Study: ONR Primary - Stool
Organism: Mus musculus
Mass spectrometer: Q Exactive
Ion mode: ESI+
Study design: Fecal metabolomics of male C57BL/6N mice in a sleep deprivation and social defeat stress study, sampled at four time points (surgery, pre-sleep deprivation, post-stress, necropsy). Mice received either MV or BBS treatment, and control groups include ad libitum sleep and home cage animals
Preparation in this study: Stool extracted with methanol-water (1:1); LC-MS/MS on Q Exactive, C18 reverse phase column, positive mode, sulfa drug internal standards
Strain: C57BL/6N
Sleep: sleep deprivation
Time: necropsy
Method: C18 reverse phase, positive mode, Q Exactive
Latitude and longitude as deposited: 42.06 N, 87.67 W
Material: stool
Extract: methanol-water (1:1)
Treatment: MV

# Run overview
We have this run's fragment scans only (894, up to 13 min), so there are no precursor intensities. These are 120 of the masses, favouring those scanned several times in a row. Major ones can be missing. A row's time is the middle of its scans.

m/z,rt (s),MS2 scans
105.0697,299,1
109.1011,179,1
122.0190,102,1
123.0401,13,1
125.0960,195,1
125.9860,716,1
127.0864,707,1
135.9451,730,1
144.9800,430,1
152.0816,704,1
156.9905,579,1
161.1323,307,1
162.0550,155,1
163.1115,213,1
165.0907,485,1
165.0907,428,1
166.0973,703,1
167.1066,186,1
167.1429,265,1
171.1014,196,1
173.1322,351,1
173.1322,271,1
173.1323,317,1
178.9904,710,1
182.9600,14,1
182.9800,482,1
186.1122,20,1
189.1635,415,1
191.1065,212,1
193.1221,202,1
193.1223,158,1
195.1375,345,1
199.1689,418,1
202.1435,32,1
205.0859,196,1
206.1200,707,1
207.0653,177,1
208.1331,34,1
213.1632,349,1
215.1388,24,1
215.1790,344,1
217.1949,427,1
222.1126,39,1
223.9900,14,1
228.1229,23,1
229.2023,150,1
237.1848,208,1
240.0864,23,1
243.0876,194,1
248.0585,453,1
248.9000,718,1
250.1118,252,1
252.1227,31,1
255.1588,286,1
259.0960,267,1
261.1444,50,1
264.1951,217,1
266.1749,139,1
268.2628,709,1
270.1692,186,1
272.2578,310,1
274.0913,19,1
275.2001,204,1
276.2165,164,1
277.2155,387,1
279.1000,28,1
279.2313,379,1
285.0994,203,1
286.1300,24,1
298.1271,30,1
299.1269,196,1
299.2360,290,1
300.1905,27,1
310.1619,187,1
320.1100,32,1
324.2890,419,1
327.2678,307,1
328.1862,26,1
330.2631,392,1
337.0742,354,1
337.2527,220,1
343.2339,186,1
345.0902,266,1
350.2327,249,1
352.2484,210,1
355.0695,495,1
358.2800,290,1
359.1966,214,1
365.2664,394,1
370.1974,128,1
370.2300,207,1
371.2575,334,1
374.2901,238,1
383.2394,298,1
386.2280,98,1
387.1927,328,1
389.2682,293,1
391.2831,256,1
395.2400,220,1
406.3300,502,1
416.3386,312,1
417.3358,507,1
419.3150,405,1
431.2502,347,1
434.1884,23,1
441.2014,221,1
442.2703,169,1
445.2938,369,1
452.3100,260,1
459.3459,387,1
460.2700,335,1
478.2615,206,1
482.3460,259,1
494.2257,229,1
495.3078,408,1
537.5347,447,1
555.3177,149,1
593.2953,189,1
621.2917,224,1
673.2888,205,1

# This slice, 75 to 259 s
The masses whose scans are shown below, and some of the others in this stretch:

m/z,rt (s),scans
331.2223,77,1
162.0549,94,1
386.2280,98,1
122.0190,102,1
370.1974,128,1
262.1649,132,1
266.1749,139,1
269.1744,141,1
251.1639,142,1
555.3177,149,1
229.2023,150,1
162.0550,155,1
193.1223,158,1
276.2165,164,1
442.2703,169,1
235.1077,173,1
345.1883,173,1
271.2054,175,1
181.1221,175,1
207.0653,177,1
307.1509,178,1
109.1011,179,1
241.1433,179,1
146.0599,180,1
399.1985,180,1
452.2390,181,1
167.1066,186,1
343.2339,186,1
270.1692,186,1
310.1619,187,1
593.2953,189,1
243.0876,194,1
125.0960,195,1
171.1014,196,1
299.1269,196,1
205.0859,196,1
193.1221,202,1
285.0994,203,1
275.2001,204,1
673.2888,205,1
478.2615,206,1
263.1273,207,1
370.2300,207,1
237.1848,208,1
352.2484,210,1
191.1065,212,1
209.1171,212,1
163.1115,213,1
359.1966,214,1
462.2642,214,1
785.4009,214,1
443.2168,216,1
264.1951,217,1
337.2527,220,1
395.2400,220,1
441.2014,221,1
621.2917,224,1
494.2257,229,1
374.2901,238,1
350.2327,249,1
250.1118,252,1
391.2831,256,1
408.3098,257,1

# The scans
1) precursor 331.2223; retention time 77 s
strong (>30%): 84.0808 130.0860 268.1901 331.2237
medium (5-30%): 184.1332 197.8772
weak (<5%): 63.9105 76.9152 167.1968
Ion C16H31N2O5+, likely [M+H]+ of C16H30N2O5; structure open. Likely class: Carboxylic acids and derivatives.
Possible structures for C16H30N2O5 [M+H]+ (probability):
  12% NC(CCCCNC(=O)CCCCCCCCC(=O)O)C(=O)O (in silico)
  7% NCCCCC(NC(=O)CCCCCCCCC(=O)O)C(=O)O (in silico)
  81% not listed
Annotated peaks:
  331.2237 C16H31N2O5+ (precursor)
  268.1901 C15H26NO3+ loss of CH5NO2
  184.1332 C10H18NO2+ loss of C6H13NO3
  130.0860 C6H12NO2+
  84.0808 C5H10N+

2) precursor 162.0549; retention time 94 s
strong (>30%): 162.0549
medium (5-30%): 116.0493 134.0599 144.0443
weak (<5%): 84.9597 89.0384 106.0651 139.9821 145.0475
Ion C9H8NO2+, likely [M+H]+ of C9H7NO2; structure open. Likely class: Quinolines and derivatives.
Possible structures for C9H7NO2 [M+H]+ (probability):
  6% Quinoline-4,8-diol, Oc1ccnc2c(O)cccc12
  5% quinoline-2,6-diol, Oc1ccc2nc(O)ccc2c1
  4% 1,5-isoquinolinediol, O=c1[nH]ccc2c(O)cccc12
  4% 4,6-Dihydroxyquinoline, O=c1cc[nH]c2ccc(O)cc12
  81% not listed
Annotated peaks:
  162.0549 C9H8NO2+ (precursor)
  144.0443 C9H6NO+ loss of H2O
  134.0599 C8H8NO+ loss of CO
  116.0493 C8H6N+ loss of CH2O2
  106.0651 C7H8N+ loss of C2O2
  89.0384 C7H5+ loss of C2H3NO2

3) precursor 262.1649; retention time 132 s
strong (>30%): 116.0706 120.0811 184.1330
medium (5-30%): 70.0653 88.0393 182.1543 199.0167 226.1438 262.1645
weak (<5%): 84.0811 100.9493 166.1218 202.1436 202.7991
Ion C12H24NO5+, likely [M+H]+ of C12H23NO5; structure open.
Annotated peaks:
  262.1645 C12H24NO5+ (precursor)
  226.1438 C12H20NO3+ loss of 2 H2O
  202.1436 C10H20NO3+ loss of C2H4O2
  184.1330 C10H18NO2+ loss of C2H6O3
  182.1543 C11H20NO+ loss of CH4O4
  166.1218 C10H16NO+
  120.0811 C8H10N+
  116.0706 C5H10NO2+ loss of C7H14O3
  88.0393 C3H6NO2+ loss of C9H18O3
  84.0811 C5H10N+ loss of C7H14O5
  70.0653 C4H8N+ loss of C8H16O5

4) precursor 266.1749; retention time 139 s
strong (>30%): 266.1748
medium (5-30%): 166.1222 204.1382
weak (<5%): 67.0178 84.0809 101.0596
Ion formula C15H24NO3+; adduct and structure open.
Annotated peaks:
  266.1748 C15H24NO3+ (precursor)
  204.1382 C13H18NO+ loss of C2H6O2
  166.1222 C10H16NO+ loss of C5H8O2
  101.0596 C5H9O2+ loss of C10H15NO
  84.0809 C5H10N+ loss of C10H14O3
  67.0178 C4H3O+ loss of C11H21NO2

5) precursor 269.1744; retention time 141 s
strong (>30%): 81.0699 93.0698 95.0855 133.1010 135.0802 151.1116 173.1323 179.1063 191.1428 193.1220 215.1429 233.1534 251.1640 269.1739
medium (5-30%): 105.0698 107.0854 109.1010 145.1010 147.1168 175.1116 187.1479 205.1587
Ion C15H25O4+, likely [M+H]+ of C15H24O4; structure open.
Possible structures for C15H24O4 [M+H]+ (probability):
  8% Deoxydihydro-artemisinin, CC1CCC2C(C)C(O)OC3OC4(C)CCC1C32O4
  3% CC1CCC2C(C)COC3OC4(C)CCC1C32OO4
  89% not listed
Annotated peaks:
  269.1739 C15H25O4+ (precursor)
  251.1640 C15H23O3+ loss of H2O
  233.1534 C15H21O2+ loss of 2 H2O
  215.1429 C15H19O+ loss of 3 H2O
  205.1587 C14H21O+ loss of CH2O2 + H2O
  193.1220 C12H17O2+ loss of C3H8O2
  191.1428 C13H19O+ loss of C2H6O3
  187.1479 C14H19+
  179.1063 C11H15O2+ loss of C4H10O2
  175.1116 C12H15O+
  173.1323 C13H17+
  151.1116 C10H15O+ loss of C5H10O3
  147.1168 C11H15+ loss of C4H10O4
  145.1010 C11H13+
  135.0802 C9H11O+ loss of C6H14O3
  133.1010 C10H13+ loss of C5H12O4
  109.1010 C8H13+ loss of C7H12O4
  107.0854 C8H11+ loss of C7H14O4
  105.0698 C8H9+ loss of C7H16O4
  95.0855 C7H11+ loss of C8H14O4
  93.0698 C7H9+ loss of C8H16O4
  81.0699 C6H9+ loss of C9H16O4

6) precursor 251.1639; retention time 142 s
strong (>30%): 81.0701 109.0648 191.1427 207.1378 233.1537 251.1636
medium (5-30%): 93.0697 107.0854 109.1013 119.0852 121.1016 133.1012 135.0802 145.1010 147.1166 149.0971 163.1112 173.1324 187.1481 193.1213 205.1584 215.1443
Elutes with scan 5, and the two masses fit one molecule, C15H24O4, as [M+H]+ there and [M+H-H2O]+ here. The ion is then C15H23O3+.
Annotated peaks:
  251.1636 C15H23O3+ (precursor)
  233.1537 C15H21O2+ loss of H2O
  207.1378 C13H19O2+ loss of C2H4O
  205.1584 C14H21O+ loss of CH2O2
  193.1213 C12H17O2+ loss of C3H6O
  191.1427 C13H19O+ loss of C2H4O2
  187.1481 C14H19+ loss of CH2O2 + H2O
  173.1324 C13H17+ loss of C2H6O3
  163.1112 C11H15O+ loss of C4H8O2
  147.1166 C11H15+ loss of C4H8O3
  145.1010 C11H13+ loss of C4H10O3
  135.0802 C9H11O+ loss of C6H12O2
  133.1012 C10H13+ loss of C5H10O3
  121.1016 C9H13+ loss of C6H10O3
  119.0852 C9H11+ loss of C6H12O3
  109.1013 C8H13+ loss of C7H10O3
  109.0648 C7H9O+ loss of C8H14O2
  107.0854 C8H11+ loss of C7H12O3
  93.0697 C7H9+ loss of C8H14O3
  81.0701 C6H9+ loss of C9H14O3

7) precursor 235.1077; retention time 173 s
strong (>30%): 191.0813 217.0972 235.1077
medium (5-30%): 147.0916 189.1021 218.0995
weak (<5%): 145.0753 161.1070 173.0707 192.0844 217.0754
[M+H]+ of C12H14N2O3; best candidate, uncertain: 4-(2-hydroxyethyl)-6,7-dimethyl-1H-quinoxaline-2,3-dione, Cc1cc2[nH]c(=O)c(=O)n(CCO)c2cc1C.
Possible structures for C12H14N2O3 [M+H]+ (probability):
  56% 4-(2-hydroxyethyl)-6,7-dimethyl-1H-quinoxaline-2,3-dione, Cc1cc2[nH]c(=O)c(=O)n(CCO)c2cc1C
  44% not listed
Annotated peaks:
  235.1077 C12H15N2O3+ (precursor)
  217.0972 C12H13N2O2+ loss of H2O
  191.0813 C10H11N2O2+ loss of C2H4O
  189.1021 C11H13N2O+ loss of CH2O2
  173.0707 C10H9N2O+ loss of C2H6O2
  161.1070 C10H13N2+ loss of C2H2O3
  147.0916 C9H11N2+ loss of C3H4O3

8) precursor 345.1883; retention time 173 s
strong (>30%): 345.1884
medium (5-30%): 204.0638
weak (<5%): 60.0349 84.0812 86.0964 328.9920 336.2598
Low-mass fragments fit 86.0964 C5H12N+, 84.0812 C5H10N+. Formula: undetermined. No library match.

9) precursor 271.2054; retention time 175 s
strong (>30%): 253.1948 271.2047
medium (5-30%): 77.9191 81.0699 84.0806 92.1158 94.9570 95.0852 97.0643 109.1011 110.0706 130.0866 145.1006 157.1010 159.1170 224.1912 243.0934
Precursor loses H2O to 253.1948. Low-mass fragments fit 159.1170 C12H15+, 157.1010 C12H13+, 145.1006 C11H13+, 109.1011 C8H13+, 95.0852 C7H11+, 81.0699 C6H9+. Formula: undetermined. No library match.

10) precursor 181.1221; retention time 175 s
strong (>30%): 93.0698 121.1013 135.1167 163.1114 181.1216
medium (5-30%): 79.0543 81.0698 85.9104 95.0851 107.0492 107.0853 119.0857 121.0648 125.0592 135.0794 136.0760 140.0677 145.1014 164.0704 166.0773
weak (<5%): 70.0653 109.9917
Ion C11H17O2+, likely [M+H]+ of C11H16O2; structure open.
Annotated peaks:
  181.1216 C11H17O2+ (precursor)
  163.1114 C11H15O+ loss of H2O
  145.1014 C11H13+ loss of 2 H2O
  135.1167 C10H15+ loss of CH2O2
  135.0794 C9H11O+ loss of C2H6O
  125.0592 C7H9O2+ loss of C4H8
  121.1013 C9H13+ loss of C2H4O2
  121.0648 C8H9O+ loss of C3H8O
  119.0857 C9H11+ loss of C2H6O2
  107.0853 C8H11+ loss of C3H6O2
  107.0492 C7H7O+ loss of C4H10O
  95.0851 C7H11+ loss of C4H6O2
  93.0698 C7H9+ loss of C4H8O2
  81.0698 C6H9+ loss of C5H8O2
  79.0543 C6H7+ loss of C5H10O2

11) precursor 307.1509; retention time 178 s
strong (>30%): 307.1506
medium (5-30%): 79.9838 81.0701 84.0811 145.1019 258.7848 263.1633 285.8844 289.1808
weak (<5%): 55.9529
Low-mass fragments fit 84.0811 C5H10N+, 81.0701 C6H9+. Formula: undetermined. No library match.

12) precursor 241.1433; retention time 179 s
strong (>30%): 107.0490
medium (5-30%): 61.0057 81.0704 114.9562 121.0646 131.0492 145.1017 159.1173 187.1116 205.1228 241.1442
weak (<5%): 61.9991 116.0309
Tentative composition C13H21O4+.
Annotated peaks:
  241.1442 C13H21O4+ (precursor)
  205.1228 C13H17O2+ loss of 2 H2O
  187.1116 C13H15O+ loss of 3 H2O
  159.1173 C12H15+
  145.1017 C11H13+
  131.0492 C9H7O+
  121.0646 C8H9O+ loss of C5H12O3
  107.0490 C7H7O+ loss of C6H14O3
  81.0704 C6H9+ loss of C7H12O4

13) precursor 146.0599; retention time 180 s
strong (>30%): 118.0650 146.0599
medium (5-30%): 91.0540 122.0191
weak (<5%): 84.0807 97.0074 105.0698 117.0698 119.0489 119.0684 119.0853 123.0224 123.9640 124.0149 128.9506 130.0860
Ion formula C9H8NO+; adduct and structure open. Likely class: Indoles and derivatives.
Annotated peaks:
  146.0599 C9H8NO+ (precursor)
  118.0650 C8H8N+ loss of CO
  91.0540 C7H7+ loss of C2HNO

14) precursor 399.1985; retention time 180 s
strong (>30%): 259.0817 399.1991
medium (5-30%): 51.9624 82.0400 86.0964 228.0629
Low-mass fragments fit 86.0964 C5H12N+, 82.0400 C3H4N3+. Formula: undetermined. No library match.

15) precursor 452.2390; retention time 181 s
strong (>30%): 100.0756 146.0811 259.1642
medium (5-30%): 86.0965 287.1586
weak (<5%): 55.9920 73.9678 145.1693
Ion C22H34N3O7+, likely [M+H]+ of C22H33N3O7; structure open. Likely class: Carboxylic acids and derivatives.
Annotated peaks:
  287.1586 C13H23N2O5+ loss of C9H11NO2
  259.1642 C12H23N2O4+ loss of C10H11NO3
  146.0811 C6H12NO3+
  100.0756 C5H10NO+
  86.0965 C5H12N+

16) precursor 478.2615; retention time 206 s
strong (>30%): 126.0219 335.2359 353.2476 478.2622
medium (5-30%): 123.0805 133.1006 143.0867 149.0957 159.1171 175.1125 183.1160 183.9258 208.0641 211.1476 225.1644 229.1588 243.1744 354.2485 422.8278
Ion formula C26H40NO5S+; adduct and structure open. Likely class: Steroids and steroid derivatives.
Annotated peaks:
  478.2622 C26H40NO5S+ (precursor)
  353.2476 C24H33O2+ loss of C2H7NO3S
  335.2359 C24H31O+
  243.1744 C17H23O+
  229.1588 C16H21O+
  225.1644 C17H21+
  211.1476 C16H19+
  208.0641 C7H14NO4S+
  183.1160 C14H15+
  175.1125 C12H15O+
  159.1171 C12H15+
  149.0957 C10H13O+
  133.1006 C10H13+
  126.0219 C2H8NO3S+
  123.0805 C8H11O+

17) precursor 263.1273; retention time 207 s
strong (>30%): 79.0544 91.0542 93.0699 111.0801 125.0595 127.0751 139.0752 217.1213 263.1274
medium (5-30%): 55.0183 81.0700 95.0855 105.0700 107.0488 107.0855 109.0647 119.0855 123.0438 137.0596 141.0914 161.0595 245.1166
Ion formula C15H19O4+; adduct and structure open.
Annotated peaks:
  263.1274 C15H19O4+ (precursor)
  245.1166 C15H17O3+ loss of H2O
  217.1213 C14H17O2+ loss of CH2O2
  161.0595 C10H9O2+ loss of C5H10O2
  141.0914 C8H13O2+ loss of C7H6O2
  139.0752 C8H11O2+ loss of C7H8O2
  137.0596 C8H9O2+ loss of C7H10O2
  127.0751 C7H11O2+ loss of C8H8O2
  125.0595 C7H9O2+ loss of C8H10O2
  123.0438 C7H7O2+ loss of C8H12O2
  119.0855 C9H11+ loss of C6H8O4
  111.0801 C7H11O+ loss of C8H8O3
  109.0647 C7H9O+ loss of C8H10O3
  107.0855 C8H11+ loss of C7H8O4
  107.0488 C7H7O+ loss of C8H12O3
  105.0700 C8H9+ loss of C7H10O4
  95.0855 C7H11+ loss of C8H8O4
  93.0699 C7H9+ loss of C8H10O4
  91.0542 C7H7+ loss of C8H12O4
  81.0700 C6H9+ loss of C9H10O4
  79.0544 C6H7+ loss of C9H12O4
  55.0183 C3H3O+

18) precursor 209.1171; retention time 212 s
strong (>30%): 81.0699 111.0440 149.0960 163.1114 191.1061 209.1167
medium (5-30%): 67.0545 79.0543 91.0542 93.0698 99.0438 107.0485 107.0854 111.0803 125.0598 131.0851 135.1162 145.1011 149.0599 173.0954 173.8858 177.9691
Level 3: related to the [M+H]+ ion of Terrein, CC=CC1=CC(=O)C(O)C1O, with +C4H6 (+54.0470 Da). That gives C12H16O3 ([M+H]+). The formula is firmer than the structure.
Annotated peaks:
  209.1167 C12H17O3+ (precursor)
  191.1061 C12H15O2+ loss of H2O
  173.0954 C12H13O+ loss of 2 H2O
  163.1114 C11H15O+ loss of CH2O2
  149.0960 C10H13O+ loss of C2H4O2
  145.1011 C11H13+ loss of CH2O2 + H2O
  135.1162 C10H15+ loss of C2H2O3
  111.0440 C6H7O2+ loss of C6H10O
  93.0698 C7H9+ loss of C5H8O3
  91.0542 C7H7+ loss of C5H10O3
  81.0699 C6H9+ loss of C6H8O3
  79.0543 C6H7+ loss of C6H10O3

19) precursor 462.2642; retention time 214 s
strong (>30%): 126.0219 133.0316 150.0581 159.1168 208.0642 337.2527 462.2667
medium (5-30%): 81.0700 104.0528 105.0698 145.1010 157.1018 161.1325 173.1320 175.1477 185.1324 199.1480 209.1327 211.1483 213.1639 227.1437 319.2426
Tentative composition C26H40NO4S+.
Annotated peaks:
  462.2667 C26H40NO4S+ (precursor)
  337.2527 C24H33O+ loss of C2H7NO3S
  319.2426 C24H31+
  227.1437 C16H19O+
  213.1639 C16H21+
  211.1483 C16H19+
  209.1327 C16H17+
  208.0642 C7H14NO4S+
  199.1480 C15H19+
  185.1324 C14H17+
  175.1477 C13H19+
  173.1320 C13H17+
  161.1325 C12H17+
  159.1168 C12H15+
  157.1018 C12H13+
  150.0581 C5H12NO2S+
  145.1010 C11H13+
  133.0316 C5H9O2S+
  126.0219 C2H8NO3S+
  105.0698 C8H9+
  104.0528 C4H10NS+
  81.0700 C6H9+

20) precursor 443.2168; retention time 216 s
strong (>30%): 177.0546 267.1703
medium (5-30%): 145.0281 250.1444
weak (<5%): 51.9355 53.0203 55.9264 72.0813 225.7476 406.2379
Ion formula C24H31N2O6+; adduct and structure open. Likely class: Cinnamic acids and derivatives.
Annotated peaks:
  267.1703 C14H23N2O3+ loss of C10H8O3
  250.1444 C14H20NO3+ loss of C10H11NO3
  177.0546 C10H9O3+
  145.0281 C9H5O2+
  72.0813 C4H10N+

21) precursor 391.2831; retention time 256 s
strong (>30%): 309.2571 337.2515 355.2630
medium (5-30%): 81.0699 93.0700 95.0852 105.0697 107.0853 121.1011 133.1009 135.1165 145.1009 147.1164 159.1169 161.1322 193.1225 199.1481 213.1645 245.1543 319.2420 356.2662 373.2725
Ion formula C24H39O4+; adduct and structure open. Likely class: Steroids and steroid derivatives.
Annotated peaks:
  373.2725 C24H37O3+ loss of H2O
  355.2630 C24H35O2+ loss of 2 H2O
  337.2515 C24H33O+ loss of 3 H2O
  319.2420 C24H31+
  309.2571 C23H33+
  245.1543 C16H21O2+ loss of C8H18O2
  213.1645 C16H21+ loss of C8H18O4
  199.1481 C15H19+ loss of C9H20O4
  193.1225 C12H17O2+ loss of C12H22O2
  161.1322 C12H17+
  159.1169 C12H15+
  147.1164 C11H15+
  145.1009 C11H13+
  135.1165 C10H15+
  133.1009 C10H13+
  121.1011 C9H13+
  107.0853 C8H11+
  105.0697 C8H9+
  95.0852 C7H11+
  93.0700 C7H9+
  81.0699 C6H9+

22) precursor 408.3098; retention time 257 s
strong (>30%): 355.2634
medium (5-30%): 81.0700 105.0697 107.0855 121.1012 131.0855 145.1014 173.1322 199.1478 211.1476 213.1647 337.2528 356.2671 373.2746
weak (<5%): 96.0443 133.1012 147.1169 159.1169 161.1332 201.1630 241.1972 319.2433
[M+NH4]+ of C24H38O4; a weak lead is 7alpha-hydroxy-3-oxo-5beta-cholan-24-oate, CC(CCC(=O)O)C1CCC2C3C(O)CC4CC(=O)CCC4(C)C3CCC12C or something close to it. Likely class: Steroids and steroid derivatives.
Annotated peaks:
  373.2746 C24H37O3+ loss of H2O + NH3
  355.2634 C24H35O2+ loss of 2 H2O + NH3
  337.2528 C24H33O+
  319.2433 C24H31+
  211.1476 C16H19+
  201.1630 C15H21+
  199.1478 C15H19+
  173.1322 C13H17+
  161.1332 C12H17+
  159.1169 C12H15+
  147.1169 C11H15+
  145.1014 C11H13+
  133.1012 C10H13+
  131.0855 C10H11+
  121.1012 C9H13+
  107.0855 C8H11+
  105.0697 C8H9+
  81.0700 C6H9+

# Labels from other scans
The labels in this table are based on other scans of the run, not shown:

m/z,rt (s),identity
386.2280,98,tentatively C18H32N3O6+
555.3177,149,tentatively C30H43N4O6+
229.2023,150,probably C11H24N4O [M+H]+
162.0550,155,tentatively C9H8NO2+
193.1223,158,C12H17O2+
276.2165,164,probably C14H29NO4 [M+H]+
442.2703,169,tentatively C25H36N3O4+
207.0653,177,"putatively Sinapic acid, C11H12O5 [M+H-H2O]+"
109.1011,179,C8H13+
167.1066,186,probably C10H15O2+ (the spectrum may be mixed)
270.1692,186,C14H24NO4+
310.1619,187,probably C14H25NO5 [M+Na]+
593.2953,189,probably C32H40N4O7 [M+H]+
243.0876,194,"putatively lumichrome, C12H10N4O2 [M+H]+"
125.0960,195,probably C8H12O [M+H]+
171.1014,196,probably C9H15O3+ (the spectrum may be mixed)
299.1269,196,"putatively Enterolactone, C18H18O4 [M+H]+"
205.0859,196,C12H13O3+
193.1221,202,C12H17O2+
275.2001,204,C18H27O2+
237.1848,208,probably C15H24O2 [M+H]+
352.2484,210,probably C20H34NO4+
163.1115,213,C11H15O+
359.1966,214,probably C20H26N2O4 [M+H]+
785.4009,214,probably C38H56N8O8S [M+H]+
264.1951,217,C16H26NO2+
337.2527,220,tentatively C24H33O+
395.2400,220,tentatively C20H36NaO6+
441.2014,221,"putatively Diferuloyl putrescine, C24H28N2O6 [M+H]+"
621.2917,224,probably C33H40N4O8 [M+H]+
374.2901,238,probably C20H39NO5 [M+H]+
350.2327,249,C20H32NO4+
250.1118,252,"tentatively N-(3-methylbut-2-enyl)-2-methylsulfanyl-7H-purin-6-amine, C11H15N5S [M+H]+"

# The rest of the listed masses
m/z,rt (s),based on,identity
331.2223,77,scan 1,probably C16H30N2O5 [M+H]+
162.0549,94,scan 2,probably C9H7NO2 [M+H]+
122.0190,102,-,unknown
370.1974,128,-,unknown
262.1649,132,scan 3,probably C12H23NO5 [M+H]+
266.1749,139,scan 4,C15H24NO3+
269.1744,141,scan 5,probably C15H24O4 [M+H]+
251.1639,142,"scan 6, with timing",probably [M+H-H2O]+ of the molecule that gives 269.1744 (C15H24O4)
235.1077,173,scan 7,"tentatively 4-(2-hydroxyethyl)-6,7-dimethyl-1H-quinoxaline-2,3-dione, C12H14N2O3 [M+H]+"
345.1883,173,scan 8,unknown
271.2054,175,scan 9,unknown
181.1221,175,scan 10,probably C11H16O2 [M+H]+
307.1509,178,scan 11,unknown
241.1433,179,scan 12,tentatively C13H21O4+
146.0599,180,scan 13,C9H8NO+
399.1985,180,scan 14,unknown
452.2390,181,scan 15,probably C22H33N3O7 [M+H]+
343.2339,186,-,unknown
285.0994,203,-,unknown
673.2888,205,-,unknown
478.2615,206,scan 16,C26H40NO5S+
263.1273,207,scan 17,C15H19O4+
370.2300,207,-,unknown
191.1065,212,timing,probably [M+H-H2O]+ of the molecule that gives 209.1171 (C12H16O3)
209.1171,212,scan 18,probably C12H16O3 [M+H]+
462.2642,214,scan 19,tentatively C26H40NO4S+
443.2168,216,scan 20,C24H31N2O6+
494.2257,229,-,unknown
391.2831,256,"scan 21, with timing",probably [M+H]+ of the molecule that gives 408.3098 (tentatively 7alpha-hydroxy-3-oxo-5beta-cholan-24-oate or an isomer)
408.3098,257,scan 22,"tentatively 7alpha-hydroxy-3-oxo-5beta-cholan-24-oate or an isomer, C24H38O4 [M+NH4]+"

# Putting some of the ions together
- At 141 s, 2 masses probably come from one molecule, C15H24O4: 269.1744 [M+H]+ and 251.1639 [M+H-H2O]+.
- At 212 s, 2 masses probably come from one molecule, C12H16O3: 209.1171 [M+H]+ and 191.1065 [M+H-H2O]+.
- At 257 s, 2 masses probably come from one molecule, tentatively 7alpha-hydroxy-3-oxo-5beta-cholan-24-oate or an isomer (C24H38O4): 408.3098 [M+NH4]+ and 391.2831 [M+H]+.